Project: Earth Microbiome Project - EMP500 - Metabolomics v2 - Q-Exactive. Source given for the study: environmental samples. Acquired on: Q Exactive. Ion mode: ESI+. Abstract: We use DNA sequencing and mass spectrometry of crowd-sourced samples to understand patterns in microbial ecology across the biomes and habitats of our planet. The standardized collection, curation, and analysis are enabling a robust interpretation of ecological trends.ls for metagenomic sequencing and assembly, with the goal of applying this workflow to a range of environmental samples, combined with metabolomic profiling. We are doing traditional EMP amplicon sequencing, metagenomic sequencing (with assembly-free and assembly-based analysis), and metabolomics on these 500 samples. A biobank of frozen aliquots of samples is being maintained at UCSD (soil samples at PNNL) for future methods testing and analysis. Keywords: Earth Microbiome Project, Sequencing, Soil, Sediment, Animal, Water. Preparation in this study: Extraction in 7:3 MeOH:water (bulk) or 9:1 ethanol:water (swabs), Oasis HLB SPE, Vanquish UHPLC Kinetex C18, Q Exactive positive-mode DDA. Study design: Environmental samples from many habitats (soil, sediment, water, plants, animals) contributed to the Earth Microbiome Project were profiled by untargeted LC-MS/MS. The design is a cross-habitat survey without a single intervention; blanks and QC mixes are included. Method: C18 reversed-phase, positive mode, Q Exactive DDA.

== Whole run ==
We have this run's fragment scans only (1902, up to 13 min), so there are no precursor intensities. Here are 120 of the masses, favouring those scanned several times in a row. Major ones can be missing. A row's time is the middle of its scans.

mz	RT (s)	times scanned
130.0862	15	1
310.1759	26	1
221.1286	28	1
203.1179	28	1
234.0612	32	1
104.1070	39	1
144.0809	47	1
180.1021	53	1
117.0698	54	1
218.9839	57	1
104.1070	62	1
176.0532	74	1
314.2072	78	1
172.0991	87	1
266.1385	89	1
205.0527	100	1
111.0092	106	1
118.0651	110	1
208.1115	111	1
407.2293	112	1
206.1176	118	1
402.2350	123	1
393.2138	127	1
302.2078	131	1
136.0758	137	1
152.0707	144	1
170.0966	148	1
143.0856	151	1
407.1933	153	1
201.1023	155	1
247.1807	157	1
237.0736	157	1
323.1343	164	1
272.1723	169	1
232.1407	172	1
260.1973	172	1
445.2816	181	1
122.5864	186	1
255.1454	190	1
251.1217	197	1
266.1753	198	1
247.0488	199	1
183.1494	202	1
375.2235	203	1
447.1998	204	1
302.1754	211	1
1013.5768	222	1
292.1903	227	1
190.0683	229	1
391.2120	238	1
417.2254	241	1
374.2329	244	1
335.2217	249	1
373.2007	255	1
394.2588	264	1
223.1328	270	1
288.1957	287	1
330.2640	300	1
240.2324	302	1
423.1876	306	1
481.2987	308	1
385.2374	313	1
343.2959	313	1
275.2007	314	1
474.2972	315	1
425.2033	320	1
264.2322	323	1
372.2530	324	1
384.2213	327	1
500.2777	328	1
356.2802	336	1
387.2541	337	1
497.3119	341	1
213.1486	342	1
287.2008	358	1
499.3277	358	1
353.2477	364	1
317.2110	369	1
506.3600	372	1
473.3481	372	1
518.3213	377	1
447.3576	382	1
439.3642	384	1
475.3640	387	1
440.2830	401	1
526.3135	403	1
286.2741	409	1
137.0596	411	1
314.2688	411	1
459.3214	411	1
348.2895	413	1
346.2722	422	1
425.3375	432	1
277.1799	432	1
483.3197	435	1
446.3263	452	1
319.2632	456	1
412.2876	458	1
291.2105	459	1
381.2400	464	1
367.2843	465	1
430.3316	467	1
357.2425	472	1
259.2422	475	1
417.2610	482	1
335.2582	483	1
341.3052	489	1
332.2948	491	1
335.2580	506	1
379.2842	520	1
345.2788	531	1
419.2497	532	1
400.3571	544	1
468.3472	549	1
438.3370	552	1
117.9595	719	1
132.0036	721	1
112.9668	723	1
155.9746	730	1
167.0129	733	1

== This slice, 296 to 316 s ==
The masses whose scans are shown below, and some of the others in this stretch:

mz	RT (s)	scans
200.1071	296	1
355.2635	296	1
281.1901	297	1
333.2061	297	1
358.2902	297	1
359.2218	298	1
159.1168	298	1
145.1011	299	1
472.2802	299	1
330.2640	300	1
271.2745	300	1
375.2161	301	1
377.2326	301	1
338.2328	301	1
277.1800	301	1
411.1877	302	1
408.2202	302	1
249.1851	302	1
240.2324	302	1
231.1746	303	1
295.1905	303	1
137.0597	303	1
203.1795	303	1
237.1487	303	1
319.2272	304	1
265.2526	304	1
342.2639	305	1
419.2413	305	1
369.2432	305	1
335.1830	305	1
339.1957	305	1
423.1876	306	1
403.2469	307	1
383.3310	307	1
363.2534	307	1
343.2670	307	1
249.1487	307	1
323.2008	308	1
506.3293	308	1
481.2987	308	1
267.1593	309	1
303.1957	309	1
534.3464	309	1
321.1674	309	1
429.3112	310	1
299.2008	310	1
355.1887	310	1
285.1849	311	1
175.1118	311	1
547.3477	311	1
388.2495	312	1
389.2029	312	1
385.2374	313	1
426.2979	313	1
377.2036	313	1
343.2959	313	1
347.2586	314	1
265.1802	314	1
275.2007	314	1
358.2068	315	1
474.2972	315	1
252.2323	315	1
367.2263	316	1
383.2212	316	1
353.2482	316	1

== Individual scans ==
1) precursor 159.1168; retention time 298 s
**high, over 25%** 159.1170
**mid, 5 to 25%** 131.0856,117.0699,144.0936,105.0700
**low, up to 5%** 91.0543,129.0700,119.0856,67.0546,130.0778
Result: Ion formula C12H15+; adduct and structure open. Confidence 1.00.
Peaks:
67.0546 C5H7+ (C7H8 lost)
91.0543 C7H7+ (C5H8 lost)
105.0700 C8H9+ (C4H6 lost)
117.0699 C9H9+ (C3H6 lost)
119.0856 C9H11+ (C3H4 lost)
129.0700 C10H9+ (C2H6 lost)
131.0856 C10H11+ (C2H4 lost)
144.0936 C11H12+•
159.1170 C12H15+ (precursor)

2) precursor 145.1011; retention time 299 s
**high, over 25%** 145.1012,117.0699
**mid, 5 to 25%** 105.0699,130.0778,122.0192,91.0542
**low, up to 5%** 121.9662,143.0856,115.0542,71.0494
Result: Ion formula C11H13+; adduct and structure open. Confidence 1.00.
Peaks:
91.0542 C7H7+ (C4H6 lost)
105.0699 C8H9+ (C3H4 lost)
115.0542 C9H7+ (C2H6 lost)
117.0699 C9H9+ (C2H4 lost)
130.0778 C10H10+•
145.1012 C11H13+ (precursor)

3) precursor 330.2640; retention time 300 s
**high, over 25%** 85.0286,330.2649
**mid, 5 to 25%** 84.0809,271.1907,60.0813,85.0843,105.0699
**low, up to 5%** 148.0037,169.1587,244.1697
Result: Fragments are those of a acylcarnitine. Mass fits CAR 11:0, C18H35NO4, as [M+H]+.
Peaks:
60.0813 C3H10N+
84.0809 C5H10N+
85.0286 C4H5O2+
105.0699 C8H9+
271.1907 C15H27O4+ (C3H9N lost)
330.2649 C18H36NO4+ (precursor)

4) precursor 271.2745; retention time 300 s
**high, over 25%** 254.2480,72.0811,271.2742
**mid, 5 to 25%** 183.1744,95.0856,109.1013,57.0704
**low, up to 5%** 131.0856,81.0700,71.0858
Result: Likely formula C16H34N2O ([M+H]+, ion C16H35N2O+). Confidence 0.97.
Peaks:
57.0704 C4H9+
72.0811 C4H10N+
95.0856 C7H11+
109.1013 C8H13+
183.1744 C12H23O+ (C4H12N2 lost)
254.2480 C16H32NO+ (NH3 lost)
271.2742 C16H35N2O+ (precursor)

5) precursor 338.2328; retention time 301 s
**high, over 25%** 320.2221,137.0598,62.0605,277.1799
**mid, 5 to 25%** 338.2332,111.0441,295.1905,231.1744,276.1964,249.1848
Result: Likely formula C19H31NO4 ([M+H]+, ion C19H32NO4+). Confidence 0.77.
Peaks:
62.0605 C2H8NO+
111.0441 C6H7O2+
137.0598 C8H9O2+
231.1744 C16H23O+
249.1848 C16H25O2+ (C3H7NO2 lost)
276.1964 C17H26NO2+ (C2H6O2 lost)
277.1799 C17H25O3+ (C2H7NO lost)
295.1905 C17H27O4+ (C2H5N lost)
320.2221 C19H30NO3+ (H2O lost)
338.2332 C19H32NO4+ (precursor)

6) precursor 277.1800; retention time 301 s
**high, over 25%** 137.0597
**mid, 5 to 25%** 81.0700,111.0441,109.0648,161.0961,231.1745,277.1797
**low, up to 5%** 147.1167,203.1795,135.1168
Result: Ion formula C17H25O3+; adduct and structure open. Confidence 1.00.
Peaks:
81.0700 C6H9+
109.0648 C7H9O+
111.0441 C6H7O2+
135.1168 C10H15+
137.0597 C8H9O2+
147.1167 C11H15+
161.0961 C11H13O+
203.1795 C15H23+ (C2H2O3 lost)
231.1745 C16H23O+ (CH2O2 lost)
277.1797 C17H25O3+ (precursor)

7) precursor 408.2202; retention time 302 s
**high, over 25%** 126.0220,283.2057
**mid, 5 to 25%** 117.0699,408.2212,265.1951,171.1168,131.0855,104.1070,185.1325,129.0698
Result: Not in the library, but it fragments like FA 20:5 amide of taurine offset by -2.0157 = -H2. 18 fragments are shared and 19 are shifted. Likely C22H33NO4S, observed as [M+H]+. Most simply two fewer hydrogens (one more ring or double bond), position undetermined. The formula is firmer than the structure.
Peaks:
117.0699 C9H9+
126.0220 C2H8NO3S+
129.0698 C10H9+
131.0855 C10H11+
171.1168 C13H15+
185.1325 C14H17+
265.1951 C20H25+
283.2057 C20H27O+
408.2212 C22H34NO4S+ (precursor)

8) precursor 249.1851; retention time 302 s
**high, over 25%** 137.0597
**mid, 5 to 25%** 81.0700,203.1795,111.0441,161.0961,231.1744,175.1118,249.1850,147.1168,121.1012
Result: Ion formula C16H25O2+; adduct and structure open. Confidence 0.99.
Peaks:
81.0700 C6H9+
111.0441 C6H7O2+
121.1012 C9H13+
137.0597 C8H9O2+
147.1168 C11H15+
161.0961 C11H13O+ (C5H12O lost)
175.1118 C12H15O+ (C4H10O lost)
203.1795 C15H23+ (CH2O2 lost)
231.1744 C16H23O+ (H2O lost)
249.1850 C16H25O2+ (precursor)

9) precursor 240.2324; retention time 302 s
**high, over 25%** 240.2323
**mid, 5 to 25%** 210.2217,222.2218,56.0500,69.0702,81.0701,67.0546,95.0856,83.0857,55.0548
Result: Ion formula C15H30NO+; adduct and structure open. Possibly formed in the source. Confidence 1.00.
Peaks:
55.0548 C4H7+
56.0500 C3H6N+
67.0546 C5H7+
69.0702 C5H9+
81.0701 C6H9+
83.0857 C6H11+
95.0856 C7H11+
210.2217 C14H28N+ (CH2O lost)
222.2218 C15H28N+ (H2O lost)
240.2323 C15H30NO+ (precursor)

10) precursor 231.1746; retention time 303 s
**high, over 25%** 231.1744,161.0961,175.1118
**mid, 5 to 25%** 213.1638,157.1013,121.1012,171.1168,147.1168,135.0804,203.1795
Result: Ion formula C16H23O+; adduct and structure open. Confidence 1.00.
Peaks:
121.1012 C9H13+
135.0804 C9H11O+ (C7H12 lost)
147.1168 C11H15+ (C5H8O lost)
157.1013 C12H13+ (C4H10O lost)
161.0961 C11H13O+ (C5H10 lost)
171.1168 C13H15+ (C3H8O lost)
175.1118 C12H15O+ (C4H8 lost)
203.1795 C15H23+ (CO lost)
213.1638 C16H21+ (H2O lost)
231.1744 C16H23O+ (precursor)

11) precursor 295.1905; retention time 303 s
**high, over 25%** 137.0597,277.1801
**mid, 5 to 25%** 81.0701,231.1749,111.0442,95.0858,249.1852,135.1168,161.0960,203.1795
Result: Ion formula C17H27O4+; adduct and structure open. Confidence 0.99.
Peaks:
81.0701 C6H9+
95.0858 C7H11+
111.0442 C6H7O2+
135.1168 C10H15+
137.0597 C8H9O2+
161.0960 C11H13O+
203.1795 C15H23+ (C2H4O4 lost)
231.1749 C16H23O+ (CH2O2 + H2O lost)
249.1852 C16H25O2+ (CH2O2 lost)
277.1801 C17H25O3+ (H2O lost)

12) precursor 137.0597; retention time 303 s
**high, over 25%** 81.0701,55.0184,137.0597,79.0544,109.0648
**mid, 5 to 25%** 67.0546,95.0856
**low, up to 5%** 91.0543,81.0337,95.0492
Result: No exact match. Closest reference: 4-Methylcatechol, Cc1ccc(O)c(O)c1 ([M+H]+ 125.0597), shifted by +12.0000 (+C). 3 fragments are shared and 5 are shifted. Likely C8H8O2, observed as [M+H]+. Treat the relationship as a lead only.
Peaks:
55.0184 C3H3O+ (C5H6O lost)
67.0546 C5H7+ (C3H2O2 lost)
79.0544 C6H7+ (C2H2O2 lost)
81.0337 C5H5O+ (C3H4O lost)
81.0701 C6H9+ (C2O2 lost)
91.0543 C7H7+ (CH2O2 lost)
95.0492 C6H7O+ (C2H2O lost)
109.0648 C7H9O+ (CO lost)
137.0597 C8H9O2+ (precursor)

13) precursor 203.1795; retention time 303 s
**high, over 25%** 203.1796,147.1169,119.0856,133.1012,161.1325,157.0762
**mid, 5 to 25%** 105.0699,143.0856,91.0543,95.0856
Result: Ion formula C15H23+; adduct and structure open. Confidence 1.00.
Peaks:
91.0543 C7H7+
95.0856 C7H11+
105.0699 C8H9+ (C7H14 lost)
119.0856 C9H11+ (C6H12 lost)
133.1012 C10H13+ (C5H10 lost)
147.1169 C11H15+ (C4H8 lost)
161.1325 C12H17+ (C3H6 lost)
203.1796 C15H23+ (precursor)

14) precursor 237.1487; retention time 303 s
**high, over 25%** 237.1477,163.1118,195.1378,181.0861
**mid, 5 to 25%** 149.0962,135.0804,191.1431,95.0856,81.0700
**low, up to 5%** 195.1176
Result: Ion formula C14H21O3+; adduct and structure open. Confidence 0.99.
Peaks:
81.0700 C6H9+
95.0856 C7H11+
135.0804 C9H11O+
149.0962 C10H13O+ (C4H8O2 lost)
163.1118 C11H15O+ (C3H6O2 lost)
181.0861 C10H13O3+ (C4H8 lost)
191.1431 C13H19O+ (CH2O2 lost)
195.1378 C12H19O2+ (C2H2O lost)
237.1477 C14H21O3+ (precursor)

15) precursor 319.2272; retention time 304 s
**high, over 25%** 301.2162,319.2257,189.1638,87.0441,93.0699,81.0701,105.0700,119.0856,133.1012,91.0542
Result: Ion formula C20H31O3+; adduct and structure open. Confidence 1.00.
Peaks:
81.0701 C6H9+
87.0441 C4H7O2+
91.0542 C7H7+
93.0699 C7H9+
105.0700 C8H9+
119.0856 C9H11+
133.1012 C10H13+
189.1638 C14H21+
301.2162 C20H29O2+ (H2O lost)
319.2257 C20H31O3+ (precursor)

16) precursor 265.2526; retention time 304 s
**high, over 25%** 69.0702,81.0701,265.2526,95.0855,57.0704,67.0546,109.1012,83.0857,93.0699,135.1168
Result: [M+H-H2O]+ of FA 18:1, C18H34O2; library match, given at the level the spectrum supports.
Peaks:
57.0704 C4H9+
67.0546 C5H7+
69.0702 C5H9+
81.0701 C6H9+
83.0857 C6H11+
93.0699 C7H9+
95.0855 C7H11+
109.1012 C8H13+
135.1168 C10H15+
265.2526 C18H33O+ (precursor)

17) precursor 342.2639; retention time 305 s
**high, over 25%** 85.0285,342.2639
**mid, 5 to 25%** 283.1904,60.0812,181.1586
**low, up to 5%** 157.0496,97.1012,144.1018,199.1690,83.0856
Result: CAR 12:1, C19H35NO4, [M+H]+; acylcarnitine by its class-specific fragments.
Peaks:
60.0812 C3H10N+
85.0285 C4H5O2+
157.0496 C7H9O4+
181.1586 C12H21O+
283.1904 C16H27O4+ (C3H9N lost)
342.2639 C19H36NO4+ (precursor)

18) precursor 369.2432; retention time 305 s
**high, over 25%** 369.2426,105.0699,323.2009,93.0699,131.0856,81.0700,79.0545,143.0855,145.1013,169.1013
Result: Ion formula C24H33O3+; adduct and structure open. Confidence 1.00. Likely class: Fatty Acyls.
Peaks:
79.0545 C6H7+
81.0700 C6H9+
93.0699 C7H9+
105.0699 C8H9+
131.0856 C10H11+
143.0855 C11H11+
145.1013 C11H13+
169.1013 C13H13+
323.2009 C22H27O2+ (C2H6O lost)
369.2426 C24H33O3+ (precursor)

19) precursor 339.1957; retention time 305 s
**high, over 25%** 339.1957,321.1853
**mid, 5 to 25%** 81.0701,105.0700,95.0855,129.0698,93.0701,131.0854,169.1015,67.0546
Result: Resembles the [M+H-2H2O]+ spectrum of Iloprost (CC#CCC(C)C(O)C=CC1C(O)CC2CC(=CCCCC(=O)O)CC21, m/z 325.2162); the precursor differs by +O -H2. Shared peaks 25, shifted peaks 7. Ion formula C22H27O3+. The formula is firmer than the structure.
Peaks:
67.0546 C5H7+
81.0701 C6H9+
93.0701 C7H9+
95.0855 C7H11+
105.0700 C8H9+
129.0698 C10H9+
131.0854 C10H11+
169.1015 C13H13+
321.1853 C22H25O2+ (H2O lost)
339.1957 C22H27O3+ (precursor)

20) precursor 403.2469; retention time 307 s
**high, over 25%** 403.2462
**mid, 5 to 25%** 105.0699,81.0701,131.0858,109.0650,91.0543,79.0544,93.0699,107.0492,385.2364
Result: Level 3: C24H34O5 | [M+H]+ | Dehydrocholic acid or isomer | CC(CCC(=O)O)C1CCC2C3C(=O)CC4CC(=O)CCC4(C)C3CC(=O)C12C Could also be Gamabufotalin (CC12CCC(O)CC1CCC1C2C(O)CC2(C)C(c3ccc(=O)oc3)CCC12O).
Peaks:
79.0544 C6H7+
81.0701 C6H9+
91.0543 C7H7+
93.0699 C7H9+
105.0699 C8H9+
109.0650 C7H9O+
131.0858 C10H11+
403.2462 C24H35O5+ (precursor)

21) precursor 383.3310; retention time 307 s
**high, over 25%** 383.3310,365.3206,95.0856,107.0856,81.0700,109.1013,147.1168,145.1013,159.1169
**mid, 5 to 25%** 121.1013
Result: Ion formula C27H43O+; adduct and structure open. Confidence 1.00. Likely class: Steroids and steroid derivatives.
Peaks:
81.0700 C6H9+
95.0856 C7H11+
107.0856 C8H11+
109.1013 C8H13+
121.1013 C9H13+
145.1013 C11H13+
147.1168 C11H15+
159.1169 C12H15+
365.3206 C27H41+ (H2O lost)
383.3310 C27H43O+ (precursor)

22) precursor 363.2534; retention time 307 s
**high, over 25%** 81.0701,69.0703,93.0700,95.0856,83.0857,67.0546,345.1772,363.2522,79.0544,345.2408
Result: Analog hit: FA 18:2;O3 | [M+H-2H2O]+ | delta +70.0419 | +C4H6O. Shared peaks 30, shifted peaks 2. Ion formula C22H35O4+. The formula is firmer than the structure.
Peaks:
67.0546 C5H7+
69.0703 C5H9+
79.0544 C6H7+
81.0701 C6H9+
83.0857 C6H11+
93.0700 C7H9+
95.0856 C7H11+
363.2522 C22H35O4+ (precursor)

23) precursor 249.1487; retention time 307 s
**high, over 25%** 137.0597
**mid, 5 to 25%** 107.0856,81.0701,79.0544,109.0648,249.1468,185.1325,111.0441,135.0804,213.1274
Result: Likely formula C15H20O3 ([M+H]+, ion C15H21O3+). Confidence 0.79.
Peaks:
79.0544 C6H7+
81.0701 C6H9+
107.0856 C8H11+
109.0648 C7H9O+
111.0441 C6H7O2+
135.0804 C9H11O+
137.0597 C8H9O2+
185.1325 C14H17+ (CH2O2 + H2O lost)
213.1274 C15H17O+ (2 H2O lost)
249.1468 C15H21O3+ (precursor)

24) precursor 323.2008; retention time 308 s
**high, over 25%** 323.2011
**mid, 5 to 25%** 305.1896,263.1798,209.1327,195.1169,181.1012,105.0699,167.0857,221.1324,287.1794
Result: Ion formula C22H27O2+; adduct and structure open. Confidence 1.00.
Peaks:
105.0699 C8H9+
167.0857 C13H11+
181.1012 C14H13+
195.1169 C15H15+
209.1327 C16H17+
221.1324 C17H17+
263.1798 C20H23+ (C2H4O2 lost)
287.1794 C22H23+ (2 H2O lost)
305.1896 C22H25O+ (H2O lost)
323.2011 C22H27O2+ (precursor)

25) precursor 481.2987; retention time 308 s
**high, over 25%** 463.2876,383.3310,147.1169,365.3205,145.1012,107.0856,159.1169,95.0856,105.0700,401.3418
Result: Ion formula C27H45O5S+; adduct and structure open. Confidence 0.97.
Peaks:
95.0856 C7H11+
105.0700 C8H9+
107.0856 C8H11+
145.1012 C11H13+
147.1169 C11H15+
159.1169 C12H15+
383.3310 C27H43O+ (H2O4S lost)
401.3418 C27H45O2+ (SO3 lost)
463.2876 C27H43O4S+ (H2O lost)

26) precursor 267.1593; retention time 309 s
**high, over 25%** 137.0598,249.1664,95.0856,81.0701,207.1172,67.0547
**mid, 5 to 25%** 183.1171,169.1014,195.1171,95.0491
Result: Ion formula C15H23O4+; adduct and structure open. Confidence 0.99.
Peaks:
67.0547 C5H7+
81.0701 C6H9+
95.0491 C6H7O+
95.0856 C7H11+
137.0598 C8H9O2+
169.1014 C13H13+
183.1171 C14H15+
195.1171 C15H15+

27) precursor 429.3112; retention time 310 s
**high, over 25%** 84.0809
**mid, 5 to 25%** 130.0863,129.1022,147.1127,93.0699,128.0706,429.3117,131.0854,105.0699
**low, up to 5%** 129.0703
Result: Likely formula C26H40N2O3 ([M+H]+, ion C26H41N2O3+). Confidence 0.87.
Structure candidates for C26H40N2O3 [M+H]+, most likely first:
CC(C=CC1=C(C)CCCC1(C)C)=CC=CC(C)=CC(=O)NC(CCCCN)C(=O)O, p=0.13
other, p=0.87
Peaks:
84.0809 C5H10N+
93.0699 C7H9+
105.0699 C8H9+
128.0706 C6H10NO2+
129.0703 C10H9+
129.1022 C6H13N2O+
130.0863 C6H12NO2+
131.0854 C10H11+
147.1127 C6H15N2O2+
429.3117 C26H41N2O3+ (precursor)

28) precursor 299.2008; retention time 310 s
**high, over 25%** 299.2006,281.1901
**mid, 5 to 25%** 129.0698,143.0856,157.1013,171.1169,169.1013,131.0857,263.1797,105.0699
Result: Ion formula C20H27O2+; adduct and structure open. Confidence 1.00.
Peaks:
105.0699 C8H9+
129.0698 C10H9+
131.0857 C10H11+
143.0856 C11H11+
157.1013 C12H13+
169.1013 C13H13+
171.1169 C13H15+
263.1797 C20H23+ (2 H2O lost)
281.1901 C20H25O+ (H2O lost)
299.2006 C20H27O2+ (precursor)

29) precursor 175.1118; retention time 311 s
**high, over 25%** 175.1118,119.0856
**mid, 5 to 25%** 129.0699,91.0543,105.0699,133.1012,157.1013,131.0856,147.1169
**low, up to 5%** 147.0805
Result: Ion formula C12H15O+; adduct and structure open. Confidence 1.00.
Peaks:
91.0543 C7H7+ (C5H8O lost)
105.0699 C8H9+ (C4H6O lost)
119.0856 C9H11+ (C3H4O lost)
129.0699 C10H9+ (C2H6O lost)
131.0856 C10H11+ (C2H4O lost)
133.1012 C10H13+ (C2H2O lost)
147.0805 C10H11O+ (C2H4 lost)
147.1169 C11H15+ (CO lost)
157.1013 C12H13+ (H2O lost)
175.1118 C12H15O+ (precursor)

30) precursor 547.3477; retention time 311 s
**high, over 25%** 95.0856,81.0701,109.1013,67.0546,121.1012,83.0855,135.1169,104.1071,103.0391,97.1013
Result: Small ions: 135.1169 C10H15+, 121.1012 C9H13+, 109.1013 C8H13+, 104.1071 C5H14NO+, 103.0391 C4H7O3+, 97.1013 C7H13+, 95.0856 C7H11+, 83.0855 C6H11+, 81.0701 C6H9+, 67.0546 C5H7+. No confident formula. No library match.

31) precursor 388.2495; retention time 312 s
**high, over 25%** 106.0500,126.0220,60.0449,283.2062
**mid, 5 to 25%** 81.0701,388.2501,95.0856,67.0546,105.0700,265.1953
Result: Small ions: 106.0500 C3H8NO3+, 105.0700 C8H9+, 95.0856 C7H11+, 81.0701 C6H9+, 67.0546 C5H7+, 60.0449 C2H6NO+. No confident formula. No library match.

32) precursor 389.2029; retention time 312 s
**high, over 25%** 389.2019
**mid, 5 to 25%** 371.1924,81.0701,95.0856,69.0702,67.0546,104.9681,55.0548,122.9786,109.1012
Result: Precursor loses H2O to 371.1924. Formula candidates: C16H29N4O7+, score 0.66; C15H33O11+, score 0.34. If right, neutral C16H28N4O7, [M+H]+. If C16H29N4O7+: peaks explained: 371.1924 C16H27N4O6+, 109.1012 C8H13+, 95.0856 C7H11+, 81.0701 C6H9+, 69.0702 C5H9+, 67.0546 C5H7+, 55.0548 C4H7+. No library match.

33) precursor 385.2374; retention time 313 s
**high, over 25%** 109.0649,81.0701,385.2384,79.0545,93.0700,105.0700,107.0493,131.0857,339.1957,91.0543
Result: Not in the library, but it fragments like Bufarenogin (CC12CCC(O)CC1CCC1C2C(=O)C(O)C2(C)C(c3ccc(=O)oc3)CCC12O) offset by -31.9898 = -O2. (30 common, 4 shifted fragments) Likely C24H32O4, observed as [M+H]+. The formula is firmer than the structure.
Peaks:
79.0545 C6H7+
81.0701 C6H9+
91.0543 C7H7+
93.0700 C7H9+
105.0700 C8H9+
107.0493 C7H7O+
109.0649 C7H9O+
131.0857 C10H11+
385.2384 C24H33O4+ (precursor)

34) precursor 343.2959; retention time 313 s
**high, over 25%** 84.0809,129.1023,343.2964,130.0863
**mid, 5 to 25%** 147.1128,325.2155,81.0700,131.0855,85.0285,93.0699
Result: Level 2: Lys-C13:0 | C19H38N2O3 | [M+H]+ | C(CCCCCCCCC)CCC(=O)NC(CCCCN)C(=O)O Branching and double-bond position are not determined by this spectrum.
Peaks:
81.0700 C6H9+
84.0809 C5H10N+
85.0285 C4H5O2+
93.0699 C7H9+
129.1023 C6H13N2O+
130.0863 C6H12NO2+
131.0855 C10H11+
147.1128 C6H15N2O2+
343.2964 C19H39N2O3+ (precursor)

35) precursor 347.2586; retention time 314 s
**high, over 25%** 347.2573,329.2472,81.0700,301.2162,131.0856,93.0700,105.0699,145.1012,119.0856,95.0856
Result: Ion formula C22H35O3+; adduct and structure open. Confidence 1.00.
Peaks:
81.0700 C6H9+
93.0700 C7H9+
95.0856 C7H11+
105.0699 C8H9+
119.0856 C9H11+
131.0856 C10H11+
145.1012 C11H13+
301.2162 C20H29O2+ (C2H6O lost)
329.2472 C22H33O2+ (H2O lost)
347.2573 C22H35O3+ (precursor)

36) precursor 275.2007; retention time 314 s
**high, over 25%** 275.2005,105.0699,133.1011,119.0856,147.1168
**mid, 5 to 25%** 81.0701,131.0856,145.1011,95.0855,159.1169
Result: Ion formula C18H27O2+; adduct and structure open. Confidence 1.00.
Peaks:
81.0701 C6H9+
95.0855 C7H11+
105.0699 C8H9+
119.0856 C9H11+
131.0856 C10H11+
133.1011 C10H13+
145.1011 C11H13+
147.1168 C11H15+
159.1169 C12H15+
275.2005 C18H27O2+ (precursor)

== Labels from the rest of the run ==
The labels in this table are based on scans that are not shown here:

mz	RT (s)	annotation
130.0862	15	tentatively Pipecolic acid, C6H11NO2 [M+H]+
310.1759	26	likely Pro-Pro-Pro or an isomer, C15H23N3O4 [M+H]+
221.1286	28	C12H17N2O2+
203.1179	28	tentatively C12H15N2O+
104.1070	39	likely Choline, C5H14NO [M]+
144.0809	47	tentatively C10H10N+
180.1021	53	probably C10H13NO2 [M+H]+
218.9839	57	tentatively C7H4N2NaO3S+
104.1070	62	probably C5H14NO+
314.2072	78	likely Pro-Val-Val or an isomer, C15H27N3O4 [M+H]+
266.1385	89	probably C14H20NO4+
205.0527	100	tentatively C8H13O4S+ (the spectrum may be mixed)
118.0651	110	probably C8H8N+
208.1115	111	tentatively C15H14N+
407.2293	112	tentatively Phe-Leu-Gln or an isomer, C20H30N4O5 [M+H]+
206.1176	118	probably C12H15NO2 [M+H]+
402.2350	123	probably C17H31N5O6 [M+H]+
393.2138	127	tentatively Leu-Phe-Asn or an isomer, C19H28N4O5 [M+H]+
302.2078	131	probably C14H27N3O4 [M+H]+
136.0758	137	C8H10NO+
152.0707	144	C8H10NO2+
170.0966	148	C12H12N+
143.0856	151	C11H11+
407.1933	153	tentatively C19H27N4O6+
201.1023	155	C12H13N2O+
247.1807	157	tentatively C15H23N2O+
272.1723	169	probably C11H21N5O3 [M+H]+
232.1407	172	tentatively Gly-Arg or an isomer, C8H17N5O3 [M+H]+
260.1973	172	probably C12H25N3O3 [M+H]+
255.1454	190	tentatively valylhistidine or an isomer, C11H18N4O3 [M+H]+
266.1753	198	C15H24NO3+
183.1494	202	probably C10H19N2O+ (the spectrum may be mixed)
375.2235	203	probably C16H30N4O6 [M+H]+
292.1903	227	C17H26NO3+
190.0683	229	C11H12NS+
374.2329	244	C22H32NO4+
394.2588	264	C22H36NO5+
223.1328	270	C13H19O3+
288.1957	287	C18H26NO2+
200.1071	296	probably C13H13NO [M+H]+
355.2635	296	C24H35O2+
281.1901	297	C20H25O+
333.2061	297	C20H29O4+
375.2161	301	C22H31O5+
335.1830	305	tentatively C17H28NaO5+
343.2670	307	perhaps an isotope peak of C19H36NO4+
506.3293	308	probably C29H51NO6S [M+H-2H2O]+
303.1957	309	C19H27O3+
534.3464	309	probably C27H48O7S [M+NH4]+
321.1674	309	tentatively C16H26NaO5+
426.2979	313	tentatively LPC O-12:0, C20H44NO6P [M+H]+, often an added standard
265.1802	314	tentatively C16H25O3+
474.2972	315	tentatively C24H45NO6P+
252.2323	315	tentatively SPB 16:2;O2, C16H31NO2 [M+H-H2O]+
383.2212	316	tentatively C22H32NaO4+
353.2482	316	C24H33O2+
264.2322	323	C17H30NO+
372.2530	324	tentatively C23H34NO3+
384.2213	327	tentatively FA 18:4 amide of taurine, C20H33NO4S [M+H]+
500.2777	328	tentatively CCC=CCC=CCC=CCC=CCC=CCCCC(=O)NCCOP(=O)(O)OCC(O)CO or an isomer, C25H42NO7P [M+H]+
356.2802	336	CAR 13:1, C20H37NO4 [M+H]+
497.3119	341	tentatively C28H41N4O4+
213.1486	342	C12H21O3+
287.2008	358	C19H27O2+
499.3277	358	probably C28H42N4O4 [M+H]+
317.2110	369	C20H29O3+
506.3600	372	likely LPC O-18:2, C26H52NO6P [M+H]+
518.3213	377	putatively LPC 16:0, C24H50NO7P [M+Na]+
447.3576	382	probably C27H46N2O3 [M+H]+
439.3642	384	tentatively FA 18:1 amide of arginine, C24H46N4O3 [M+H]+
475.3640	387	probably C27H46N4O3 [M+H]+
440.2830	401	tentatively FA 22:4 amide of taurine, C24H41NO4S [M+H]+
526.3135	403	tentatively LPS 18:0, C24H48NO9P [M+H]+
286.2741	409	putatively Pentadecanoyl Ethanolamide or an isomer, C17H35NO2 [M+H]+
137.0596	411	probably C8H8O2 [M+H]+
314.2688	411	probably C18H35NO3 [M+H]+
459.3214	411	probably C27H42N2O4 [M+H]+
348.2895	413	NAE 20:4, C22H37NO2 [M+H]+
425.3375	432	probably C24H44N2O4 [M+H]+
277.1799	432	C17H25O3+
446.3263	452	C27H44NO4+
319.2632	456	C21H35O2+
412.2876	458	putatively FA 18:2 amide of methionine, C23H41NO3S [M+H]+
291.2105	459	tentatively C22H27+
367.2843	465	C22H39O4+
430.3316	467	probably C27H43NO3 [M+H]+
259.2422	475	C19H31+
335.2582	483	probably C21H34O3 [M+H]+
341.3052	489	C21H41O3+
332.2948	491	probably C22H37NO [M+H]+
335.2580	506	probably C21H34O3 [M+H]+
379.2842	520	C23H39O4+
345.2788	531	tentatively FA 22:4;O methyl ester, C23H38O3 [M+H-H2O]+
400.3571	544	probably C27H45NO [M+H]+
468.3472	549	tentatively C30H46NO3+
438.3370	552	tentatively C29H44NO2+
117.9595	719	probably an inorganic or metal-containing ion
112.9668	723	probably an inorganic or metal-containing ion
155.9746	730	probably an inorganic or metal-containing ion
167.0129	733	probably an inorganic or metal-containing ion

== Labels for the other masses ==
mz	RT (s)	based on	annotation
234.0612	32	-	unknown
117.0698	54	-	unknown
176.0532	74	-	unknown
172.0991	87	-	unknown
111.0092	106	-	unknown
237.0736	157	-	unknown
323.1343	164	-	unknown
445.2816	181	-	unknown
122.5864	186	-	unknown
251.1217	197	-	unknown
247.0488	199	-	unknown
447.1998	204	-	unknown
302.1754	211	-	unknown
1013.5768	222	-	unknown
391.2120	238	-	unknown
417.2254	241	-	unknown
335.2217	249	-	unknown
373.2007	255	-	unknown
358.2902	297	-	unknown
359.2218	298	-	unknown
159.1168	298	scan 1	C12H15+
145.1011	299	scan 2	C11H13+
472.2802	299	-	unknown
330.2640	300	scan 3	CAR 11:0, C18H35NO4 [M+H]+
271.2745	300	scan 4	probably C16H34N2O [M+H]+
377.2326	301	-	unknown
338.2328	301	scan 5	probably C19H31NO4 [M+H]+
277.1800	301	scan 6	C17H25O3+
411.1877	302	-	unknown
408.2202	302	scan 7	probably C22H33NO4S [M+H]+
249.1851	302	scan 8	C16H25O2+
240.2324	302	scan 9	C15H30NO+
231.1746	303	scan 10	C16H23O+
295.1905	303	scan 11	C17H27O4+
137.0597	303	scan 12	probably C8H8O2 [M+H]+
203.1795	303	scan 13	C15H23+
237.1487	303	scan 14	C14H21O3+
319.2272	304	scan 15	C20H31O3+
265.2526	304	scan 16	putatively FA 18:1, C18H34O2 [M+H-H2O]+
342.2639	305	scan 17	CAR 12:1, C19H35NO4 [M+H]+
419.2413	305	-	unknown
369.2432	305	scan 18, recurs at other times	C24H33O3+ (perhaps background, or a peak's tail)
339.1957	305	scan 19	C22H27O3+
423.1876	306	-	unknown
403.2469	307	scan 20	tentatively Dehydrocholic acid or an isomer, C24H34O5 [M+H]+
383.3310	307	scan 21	C27H43O+
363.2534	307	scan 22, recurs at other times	C22H35O4+ (perhaps background, or a peak's tail)
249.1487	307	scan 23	probably C15H20O3 [M+H]+
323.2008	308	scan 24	C22H27O2+
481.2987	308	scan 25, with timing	probably [M+H-2H2O]+ of the molecule that gives 534.3464 (C27H48O7S)
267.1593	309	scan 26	C15H23O4+
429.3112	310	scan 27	probably C26H40N2O3 [M+H]+
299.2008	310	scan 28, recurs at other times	C20H27O2+ (perhaps background, or a peak's tail)
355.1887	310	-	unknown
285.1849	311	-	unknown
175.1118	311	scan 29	C12H15O+
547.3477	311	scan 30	unknown
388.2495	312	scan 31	unknown
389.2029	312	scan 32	unknown
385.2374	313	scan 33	probably C24H32O4 [M+H]+
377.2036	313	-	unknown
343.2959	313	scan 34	putatively Lys-C13:0 or an isomer, C19H38N2O3 [M+H]+
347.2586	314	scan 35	C22H35O3+
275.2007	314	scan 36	C18H27O2+
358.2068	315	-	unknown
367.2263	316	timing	probably [M+H-H2O]+ of the molecule that gives 385.2374 (C24H32O4)
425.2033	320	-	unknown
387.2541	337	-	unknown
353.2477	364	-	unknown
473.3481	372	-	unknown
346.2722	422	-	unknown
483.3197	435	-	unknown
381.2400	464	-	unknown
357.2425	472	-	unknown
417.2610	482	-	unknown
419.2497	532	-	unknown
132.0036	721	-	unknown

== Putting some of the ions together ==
- At 309 s, 2 masses probably come from one molecule, C27H48O7S: 534.3464 [M+NH4]+ and 481.2987 [M+H-2H2O]+.
- At 313 s, 2 masses probably come from one molecule, C24H32O4: 385.2374 [M+H]+ and 367.2263 [M+H-H2O]+.